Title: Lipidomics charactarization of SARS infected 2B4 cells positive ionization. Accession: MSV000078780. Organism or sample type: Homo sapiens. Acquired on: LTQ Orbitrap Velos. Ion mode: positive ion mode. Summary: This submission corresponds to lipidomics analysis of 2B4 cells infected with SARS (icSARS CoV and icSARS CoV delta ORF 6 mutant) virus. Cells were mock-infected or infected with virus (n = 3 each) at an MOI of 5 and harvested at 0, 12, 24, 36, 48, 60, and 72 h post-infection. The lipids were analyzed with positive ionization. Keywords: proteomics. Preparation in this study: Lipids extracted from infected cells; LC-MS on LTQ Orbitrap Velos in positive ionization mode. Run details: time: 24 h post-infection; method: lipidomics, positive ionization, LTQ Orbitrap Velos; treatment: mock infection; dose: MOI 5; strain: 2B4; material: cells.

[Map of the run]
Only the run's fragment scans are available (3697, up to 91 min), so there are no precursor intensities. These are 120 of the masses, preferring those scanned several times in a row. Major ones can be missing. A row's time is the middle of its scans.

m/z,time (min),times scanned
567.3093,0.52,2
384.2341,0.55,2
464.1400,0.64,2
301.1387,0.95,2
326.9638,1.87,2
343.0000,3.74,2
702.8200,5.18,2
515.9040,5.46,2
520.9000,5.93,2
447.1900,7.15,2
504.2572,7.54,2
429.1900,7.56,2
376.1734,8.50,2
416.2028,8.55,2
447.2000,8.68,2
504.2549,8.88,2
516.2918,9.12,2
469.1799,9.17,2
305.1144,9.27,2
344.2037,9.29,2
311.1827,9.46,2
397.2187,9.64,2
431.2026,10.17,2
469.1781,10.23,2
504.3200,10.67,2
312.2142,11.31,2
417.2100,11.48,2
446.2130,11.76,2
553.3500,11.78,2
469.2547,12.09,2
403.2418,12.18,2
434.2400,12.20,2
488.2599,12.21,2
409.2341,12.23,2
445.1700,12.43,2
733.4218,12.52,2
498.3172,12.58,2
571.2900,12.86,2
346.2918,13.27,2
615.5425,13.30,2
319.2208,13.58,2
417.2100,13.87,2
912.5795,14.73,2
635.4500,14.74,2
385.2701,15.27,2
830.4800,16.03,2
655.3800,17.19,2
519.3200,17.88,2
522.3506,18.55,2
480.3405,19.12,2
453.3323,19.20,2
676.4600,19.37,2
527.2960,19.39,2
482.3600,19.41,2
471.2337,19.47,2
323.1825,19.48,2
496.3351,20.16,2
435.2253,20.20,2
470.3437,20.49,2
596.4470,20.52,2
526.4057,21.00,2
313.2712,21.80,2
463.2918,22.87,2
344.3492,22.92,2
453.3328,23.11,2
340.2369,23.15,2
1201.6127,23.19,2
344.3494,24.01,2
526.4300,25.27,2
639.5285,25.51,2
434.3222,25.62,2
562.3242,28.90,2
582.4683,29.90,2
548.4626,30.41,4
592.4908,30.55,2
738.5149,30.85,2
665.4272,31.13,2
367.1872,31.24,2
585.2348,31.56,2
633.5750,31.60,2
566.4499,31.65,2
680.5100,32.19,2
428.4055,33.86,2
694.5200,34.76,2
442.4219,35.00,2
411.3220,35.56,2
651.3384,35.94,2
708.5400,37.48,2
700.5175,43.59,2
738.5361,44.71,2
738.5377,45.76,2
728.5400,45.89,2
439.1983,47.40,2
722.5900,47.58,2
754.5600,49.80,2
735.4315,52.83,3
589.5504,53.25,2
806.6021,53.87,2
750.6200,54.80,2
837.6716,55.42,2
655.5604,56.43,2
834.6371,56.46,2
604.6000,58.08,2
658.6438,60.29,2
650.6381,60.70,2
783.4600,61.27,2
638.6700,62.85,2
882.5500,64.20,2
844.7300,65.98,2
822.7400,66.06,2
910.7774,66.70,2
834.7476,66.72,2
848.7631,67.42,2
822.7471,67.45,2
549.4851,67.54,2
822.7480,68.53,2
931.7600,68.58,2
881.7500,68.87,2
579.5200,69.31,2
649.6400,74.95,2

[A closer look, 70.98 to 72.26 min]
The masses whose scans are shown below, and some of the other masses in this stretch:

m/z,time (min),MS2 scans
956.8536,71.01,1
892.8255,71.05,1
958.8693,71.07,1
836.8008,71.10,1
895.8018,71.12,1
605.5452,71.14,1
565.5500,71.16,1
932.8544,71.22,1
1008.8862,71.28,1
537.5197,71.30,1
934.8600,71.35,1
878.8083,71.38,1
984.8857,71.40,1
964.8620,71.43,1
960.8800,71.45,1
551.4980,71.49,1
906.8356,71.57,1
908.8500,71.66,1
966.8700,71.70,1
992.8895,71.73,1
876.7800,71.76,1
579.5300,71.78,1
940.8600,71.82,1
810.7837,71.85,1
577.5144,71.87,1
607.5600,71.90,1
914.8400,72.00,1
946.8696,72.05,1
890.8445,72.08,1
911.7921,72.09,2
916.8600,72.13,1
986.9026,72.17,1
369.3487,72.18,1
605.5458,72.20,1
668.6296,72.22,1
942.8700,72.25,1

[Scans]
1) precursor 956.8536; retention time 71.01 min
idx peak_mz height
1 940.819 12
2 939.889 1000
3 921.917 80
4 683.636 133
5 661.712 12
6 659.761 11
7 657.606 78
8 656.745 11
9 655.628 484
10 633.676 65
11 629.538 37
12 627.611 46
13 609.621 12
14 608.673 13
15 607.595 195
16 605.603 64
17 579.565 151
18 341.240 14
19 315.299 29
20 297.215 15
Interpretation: Tentative composition C61H114NO6+. Some main peaks are unassigned, so the spectrum may be mixed.

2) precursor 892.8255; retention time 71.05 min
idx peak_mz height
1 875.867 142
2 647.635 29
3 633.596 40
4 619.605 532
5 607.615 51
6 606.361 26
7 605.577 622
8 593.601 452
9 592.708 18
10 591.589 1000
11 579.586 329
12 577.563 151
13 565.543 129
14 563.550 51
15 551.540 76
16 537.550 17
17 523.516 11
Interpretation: Tentative composition C56H110NO6+. A better scan would help confirm this.

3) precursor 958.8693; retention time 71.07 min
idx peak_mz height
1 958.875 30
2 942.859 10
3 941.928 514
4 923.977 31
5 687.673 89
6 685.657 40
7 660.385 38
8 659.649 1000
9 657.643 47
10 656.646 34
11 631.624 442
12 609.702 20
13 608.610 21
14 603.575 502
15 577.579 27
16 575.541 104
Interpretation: Tentative composition C61H116NO6+. A better scan would help confirm this.

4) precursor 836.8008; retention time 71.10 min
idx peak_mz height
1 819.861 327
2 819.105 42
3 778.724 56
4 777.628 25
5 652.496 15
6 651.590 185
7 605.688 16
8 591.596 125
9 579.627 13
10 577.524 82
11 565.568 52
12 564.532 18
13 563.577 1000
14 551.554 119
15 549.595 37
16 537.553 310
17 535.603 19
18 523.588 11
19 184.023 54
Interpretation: Tentative composition C53H106NO5+. A better scan would help confirm this.

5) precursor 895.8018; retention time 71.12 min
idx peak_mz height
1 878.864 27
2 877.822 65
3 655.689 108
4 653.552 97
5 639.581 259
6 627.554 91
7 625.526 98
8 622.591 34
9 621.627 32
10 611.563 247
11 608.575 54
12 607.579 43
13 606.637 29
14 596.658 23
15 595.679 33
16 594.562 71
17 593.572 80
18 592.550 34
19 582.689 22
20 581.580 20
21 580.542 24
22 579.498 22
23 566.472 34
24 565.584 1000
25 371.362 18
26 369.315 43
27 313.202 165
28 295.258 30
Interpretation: Ion formula C59H107O5+; adduct and structure open. A better scan would help confirm this. Some main peaks are unassigned, so the spectrum may be mixed.

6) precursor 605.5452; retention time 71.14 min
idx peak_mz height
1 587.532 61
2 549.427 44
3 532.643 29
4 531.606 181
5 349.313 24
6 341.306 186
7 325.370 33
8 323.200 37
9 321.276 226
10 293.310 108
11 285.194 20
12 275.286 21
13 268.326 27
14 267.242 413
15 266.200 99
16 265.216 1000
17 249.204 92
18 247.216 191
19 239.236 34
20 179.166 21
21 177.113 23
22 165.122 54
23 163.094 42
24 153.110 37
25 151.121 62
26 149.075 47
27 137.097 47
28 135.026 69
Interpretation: Ion formula C39H73O4+; adduct and structure open. A better scan would help confirm this.

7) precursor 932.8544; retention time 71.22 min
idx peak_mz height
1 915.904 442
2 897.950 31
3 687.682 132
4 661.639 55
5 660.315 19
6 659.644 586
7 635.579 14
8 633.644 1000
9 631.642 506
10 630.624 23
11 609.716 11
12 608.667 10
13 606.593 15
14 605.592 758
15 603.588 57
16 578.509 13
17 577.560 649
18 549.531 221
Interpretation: Ion formula C59H114NO6+; adduct and structure open. A better scan would help confirm this.

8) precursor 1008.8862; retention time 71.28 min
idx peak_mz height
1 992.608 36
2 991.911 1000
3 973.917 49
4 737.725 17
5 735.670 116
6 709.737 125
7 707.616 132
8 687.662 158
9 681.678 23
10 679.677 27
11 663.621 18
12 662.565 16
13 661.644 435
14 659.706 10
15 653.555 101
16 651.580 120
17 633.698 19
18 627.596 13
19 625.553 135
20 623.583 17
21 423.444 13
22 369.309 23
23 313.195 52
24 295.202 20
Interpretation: Tentative composition C65H118NO6+.
Annotated peaks: 625.553 = C42H73O3+; 661.644 = C44H85O3+; 707.616 = C47H81NO3+•; 709.737 = C47H97O3+

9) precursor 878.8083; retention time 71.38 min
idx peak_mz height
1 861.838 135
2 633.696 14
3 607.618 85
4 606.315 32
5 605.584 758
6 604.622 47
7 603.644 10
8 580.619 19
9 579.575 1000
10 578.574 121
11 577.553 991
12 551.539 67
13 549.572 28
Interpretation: Tentative composition C55H108NO6+. A better scan would help confirm this.
Annotated peaks: 577.553 = C38H73O3+; 605.584 = C40H77O3+

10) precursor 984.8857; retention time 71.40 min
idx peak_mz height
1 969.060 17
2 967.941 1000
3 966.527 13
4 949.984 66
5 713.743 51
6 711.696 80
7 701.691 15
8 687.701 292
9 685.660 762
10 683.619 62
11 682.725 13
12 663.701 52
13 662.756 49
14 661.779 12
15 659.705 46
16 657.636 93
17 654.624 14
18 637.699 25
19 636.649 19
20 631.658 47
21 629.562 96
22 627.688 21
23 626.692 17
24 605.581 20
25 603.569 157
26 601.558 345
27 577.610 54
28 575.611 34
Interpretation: Tentative composition C63H118NO6+.

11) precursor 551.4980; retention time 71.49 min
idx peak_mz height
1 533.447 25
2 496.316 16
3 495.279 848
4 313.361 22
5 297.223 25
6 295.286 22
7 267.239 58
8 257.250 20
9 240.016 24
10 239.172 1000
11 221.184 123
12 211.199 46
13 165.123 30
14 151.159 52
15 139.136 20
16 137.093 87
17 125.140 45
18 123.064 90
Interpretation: Ion formula C35H67O4+; adduct and structure open. A better scan would help confirm this.

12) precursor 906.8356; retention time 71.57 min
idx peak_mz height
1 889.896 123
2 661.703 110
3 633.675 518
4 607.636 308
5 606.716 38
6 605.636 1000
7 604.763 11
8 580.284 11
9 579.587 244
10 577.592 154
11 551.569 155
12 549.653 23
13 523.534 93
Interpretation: Tentative composition C57H112NO6+. A better scan would help confirm this.

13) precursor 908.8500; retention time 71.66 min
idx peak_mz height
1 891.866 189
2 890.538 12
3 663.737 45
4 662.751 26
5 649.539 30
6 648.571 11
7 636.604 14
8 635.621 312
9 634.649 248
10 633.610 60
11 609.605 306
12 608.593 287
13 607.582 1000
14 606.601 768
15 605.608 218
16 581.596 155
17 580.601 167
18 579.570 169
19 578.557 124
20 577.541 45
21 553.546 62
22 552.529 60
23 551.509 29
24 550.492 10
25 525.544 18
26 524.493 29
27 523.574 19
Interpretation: Tentative composition C57H112NO6+. What was isolated is the M+2 isotope of that ion.

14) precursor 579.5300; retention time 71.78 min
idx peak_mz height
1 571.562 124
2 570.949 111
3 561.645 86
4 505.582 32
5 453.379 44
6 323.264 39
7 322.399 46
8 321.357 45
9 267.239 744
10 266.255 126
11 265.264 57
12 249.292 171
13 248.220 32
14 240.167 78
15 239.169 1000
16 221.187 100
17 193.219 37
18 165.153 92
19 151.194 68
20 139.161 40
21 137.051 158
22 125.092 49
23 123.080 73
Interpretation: Ion formula C37H71O4+; adduct and structure open. A better scan would help confirm this.

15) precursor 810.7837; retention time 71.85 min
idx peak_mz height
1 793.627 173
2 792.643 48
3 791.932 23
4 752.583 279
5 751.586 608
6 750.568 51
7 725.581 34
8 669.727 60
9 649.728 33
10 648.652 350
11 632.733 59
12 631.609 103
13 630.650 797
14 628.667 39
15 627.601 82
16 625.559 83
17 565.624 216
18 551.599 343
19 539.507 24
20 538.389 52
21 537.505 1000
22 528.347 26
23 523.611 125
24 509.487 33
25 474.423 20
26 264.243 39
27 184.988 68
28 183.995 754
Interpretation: Tentative composition C51H104NO5+.

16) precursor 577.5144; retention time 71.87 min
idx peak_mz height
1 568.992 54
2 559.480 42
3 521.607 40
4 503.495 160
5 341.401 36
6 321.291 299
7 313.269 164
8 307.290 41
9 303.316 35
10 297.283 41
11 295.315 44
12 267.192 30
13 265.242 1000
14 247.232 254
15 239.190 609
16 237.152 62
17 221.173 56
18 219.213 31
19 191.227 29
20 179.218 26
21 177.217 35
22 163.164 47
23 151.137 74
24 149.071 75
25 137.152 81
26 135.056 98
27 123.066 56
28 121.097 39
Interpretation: Tentative composition C37H69O4+.

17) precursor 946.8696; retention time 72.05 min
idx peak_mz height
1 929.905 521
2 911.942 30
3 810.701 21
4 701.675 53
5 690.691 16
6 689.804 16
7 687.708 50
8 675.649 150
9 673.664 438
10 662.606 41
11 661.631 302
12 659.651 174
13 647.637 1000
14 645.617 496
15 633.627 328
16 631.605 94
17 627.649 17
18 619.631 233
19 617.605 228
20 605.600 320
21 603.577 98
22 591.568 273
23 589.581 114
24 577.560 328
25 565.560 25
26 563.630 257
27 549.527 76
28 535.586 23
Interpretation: Tentative composition C60H116NO6+. A better scan would help confirm this.

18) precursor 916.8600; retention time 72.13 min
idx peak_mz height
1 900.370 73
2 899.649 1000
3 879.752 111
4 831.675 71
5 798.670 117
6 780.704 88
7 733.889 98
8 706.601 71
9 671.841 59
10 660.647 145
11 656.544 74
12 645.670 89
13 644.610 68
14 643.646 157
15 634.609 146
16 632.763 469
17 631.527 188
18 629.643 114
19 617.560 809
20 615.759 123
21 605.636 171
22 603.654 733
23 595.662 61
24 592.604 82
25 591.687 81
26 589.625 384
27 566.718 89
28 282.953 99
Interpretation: Tentative composition C59H114NO5+. A better scan would help confirm this.

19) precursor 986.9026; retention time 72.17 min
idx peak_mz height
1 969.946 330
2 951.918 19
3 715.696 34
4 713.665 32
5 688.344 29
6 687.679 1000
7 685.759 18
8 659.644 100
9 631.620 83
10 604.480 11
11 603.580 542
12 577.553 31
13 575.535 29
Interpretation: Tentative composition C63H120NO6+.

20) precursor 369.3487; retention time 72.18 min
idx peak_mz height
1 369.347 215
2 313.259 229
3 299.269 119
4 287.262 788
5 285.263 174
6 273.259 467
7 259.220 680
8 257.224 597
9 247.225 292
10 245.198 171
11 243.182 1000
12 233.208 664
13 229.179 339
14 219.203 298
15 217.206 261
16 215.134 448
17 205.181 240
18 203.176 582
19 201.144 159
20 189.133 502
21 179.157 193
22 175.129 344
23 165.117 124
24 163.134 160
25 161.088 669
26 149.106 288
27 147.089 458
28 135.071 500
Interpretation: Ion formula C27H45+; adduct and structure open. A better scan would help confirm this. Some main peaks are unassigned, so the spectrum may be mixed.

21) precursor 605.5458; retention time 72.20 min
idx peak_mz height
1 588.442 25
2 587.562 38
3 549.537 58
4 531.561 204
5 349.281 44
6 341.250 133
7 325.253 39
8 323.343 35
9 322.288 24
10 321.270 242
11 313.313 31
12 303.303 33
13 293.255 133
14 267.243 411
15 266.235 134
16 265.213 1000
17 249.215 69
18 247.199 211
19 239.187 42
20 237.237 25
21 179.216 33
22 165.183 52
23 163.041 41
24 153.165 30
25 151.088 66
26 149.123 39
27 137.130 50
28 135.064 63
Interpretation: Tentative composition C39H73O4+.

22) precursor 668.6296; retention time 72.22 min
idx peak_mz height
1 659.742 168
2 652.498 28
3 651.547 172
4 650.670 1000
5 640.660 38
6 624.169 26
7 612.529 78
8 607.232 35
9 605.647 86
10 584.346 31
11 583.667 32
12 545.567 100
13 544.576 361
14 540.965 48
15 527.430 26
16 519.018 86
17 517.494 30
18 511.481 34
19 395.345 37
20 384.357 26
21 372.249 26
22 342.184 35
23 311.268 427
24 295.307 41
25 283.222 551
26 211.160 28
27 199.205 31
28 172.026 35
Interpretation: Tentative composition C45H82NO2+. A better scan would help confirm this. Some main peaks are unassigned, so the spectrum may be mixed.

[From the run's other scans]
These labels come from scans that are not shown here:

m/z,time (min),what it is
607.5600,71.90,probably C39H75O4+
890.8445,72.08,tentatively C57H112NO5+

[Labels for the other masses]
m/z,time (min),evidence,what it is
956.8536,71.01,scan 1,tentatively C61H114NO6+ (the spectrum may be mixed)
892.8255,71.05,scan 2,tentatively C56H110NO6+
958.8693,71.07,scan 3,tentatively C61H116NO6+
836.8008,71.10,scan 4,tentatively C53H106NO5+
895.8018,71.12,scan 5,probably C59H107O5+ (the spectrum may be mixed)
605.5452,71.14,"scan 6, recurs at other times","probably C39H73O4+ (perhaps background, or a peak's tail)"
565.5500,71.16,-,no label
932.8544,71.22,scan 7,probably C59H114NO6+
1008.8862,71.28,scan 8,tentatively C65H118NO6+
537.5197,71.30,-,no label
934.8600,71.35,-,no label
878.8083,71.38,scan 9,tentatively C55H108NO6+
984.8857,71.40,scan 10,tentatively C63H118NO6+
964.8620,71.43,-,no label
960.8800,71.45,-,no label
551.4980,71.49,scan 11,probably C35H67O4+
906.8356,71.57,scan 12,tentatively C57H112NO6+
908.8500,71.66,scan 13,perhaps an isotope peak of C57H112NO6+
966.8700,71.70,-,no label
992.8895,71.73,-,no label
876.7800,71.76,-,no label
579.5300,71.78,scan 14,probably C37H71O4+
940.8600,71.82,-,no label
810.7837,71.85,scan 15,tentatively C51H104NO5+
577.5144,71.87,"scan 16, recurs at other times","tentatively C37H69O4+ (perhaps background, or a peak's tail)"
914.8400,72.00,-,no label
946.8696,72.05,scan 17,tentatively C60H116NO6+
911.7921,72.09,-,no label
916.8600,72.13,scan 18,tentatively C59H114NO5+
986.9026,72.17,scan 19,tentatively C63H120NO6+
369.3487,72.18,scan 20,probably C27H45+ (the spectrum may be mixed)
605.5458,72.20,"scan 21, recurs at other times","tentatively C39H73O4+ (perhaps background, or a peak's tail)"
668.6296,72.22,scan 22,tentatively C45H82NO2+ (the spectrum may be mixed)
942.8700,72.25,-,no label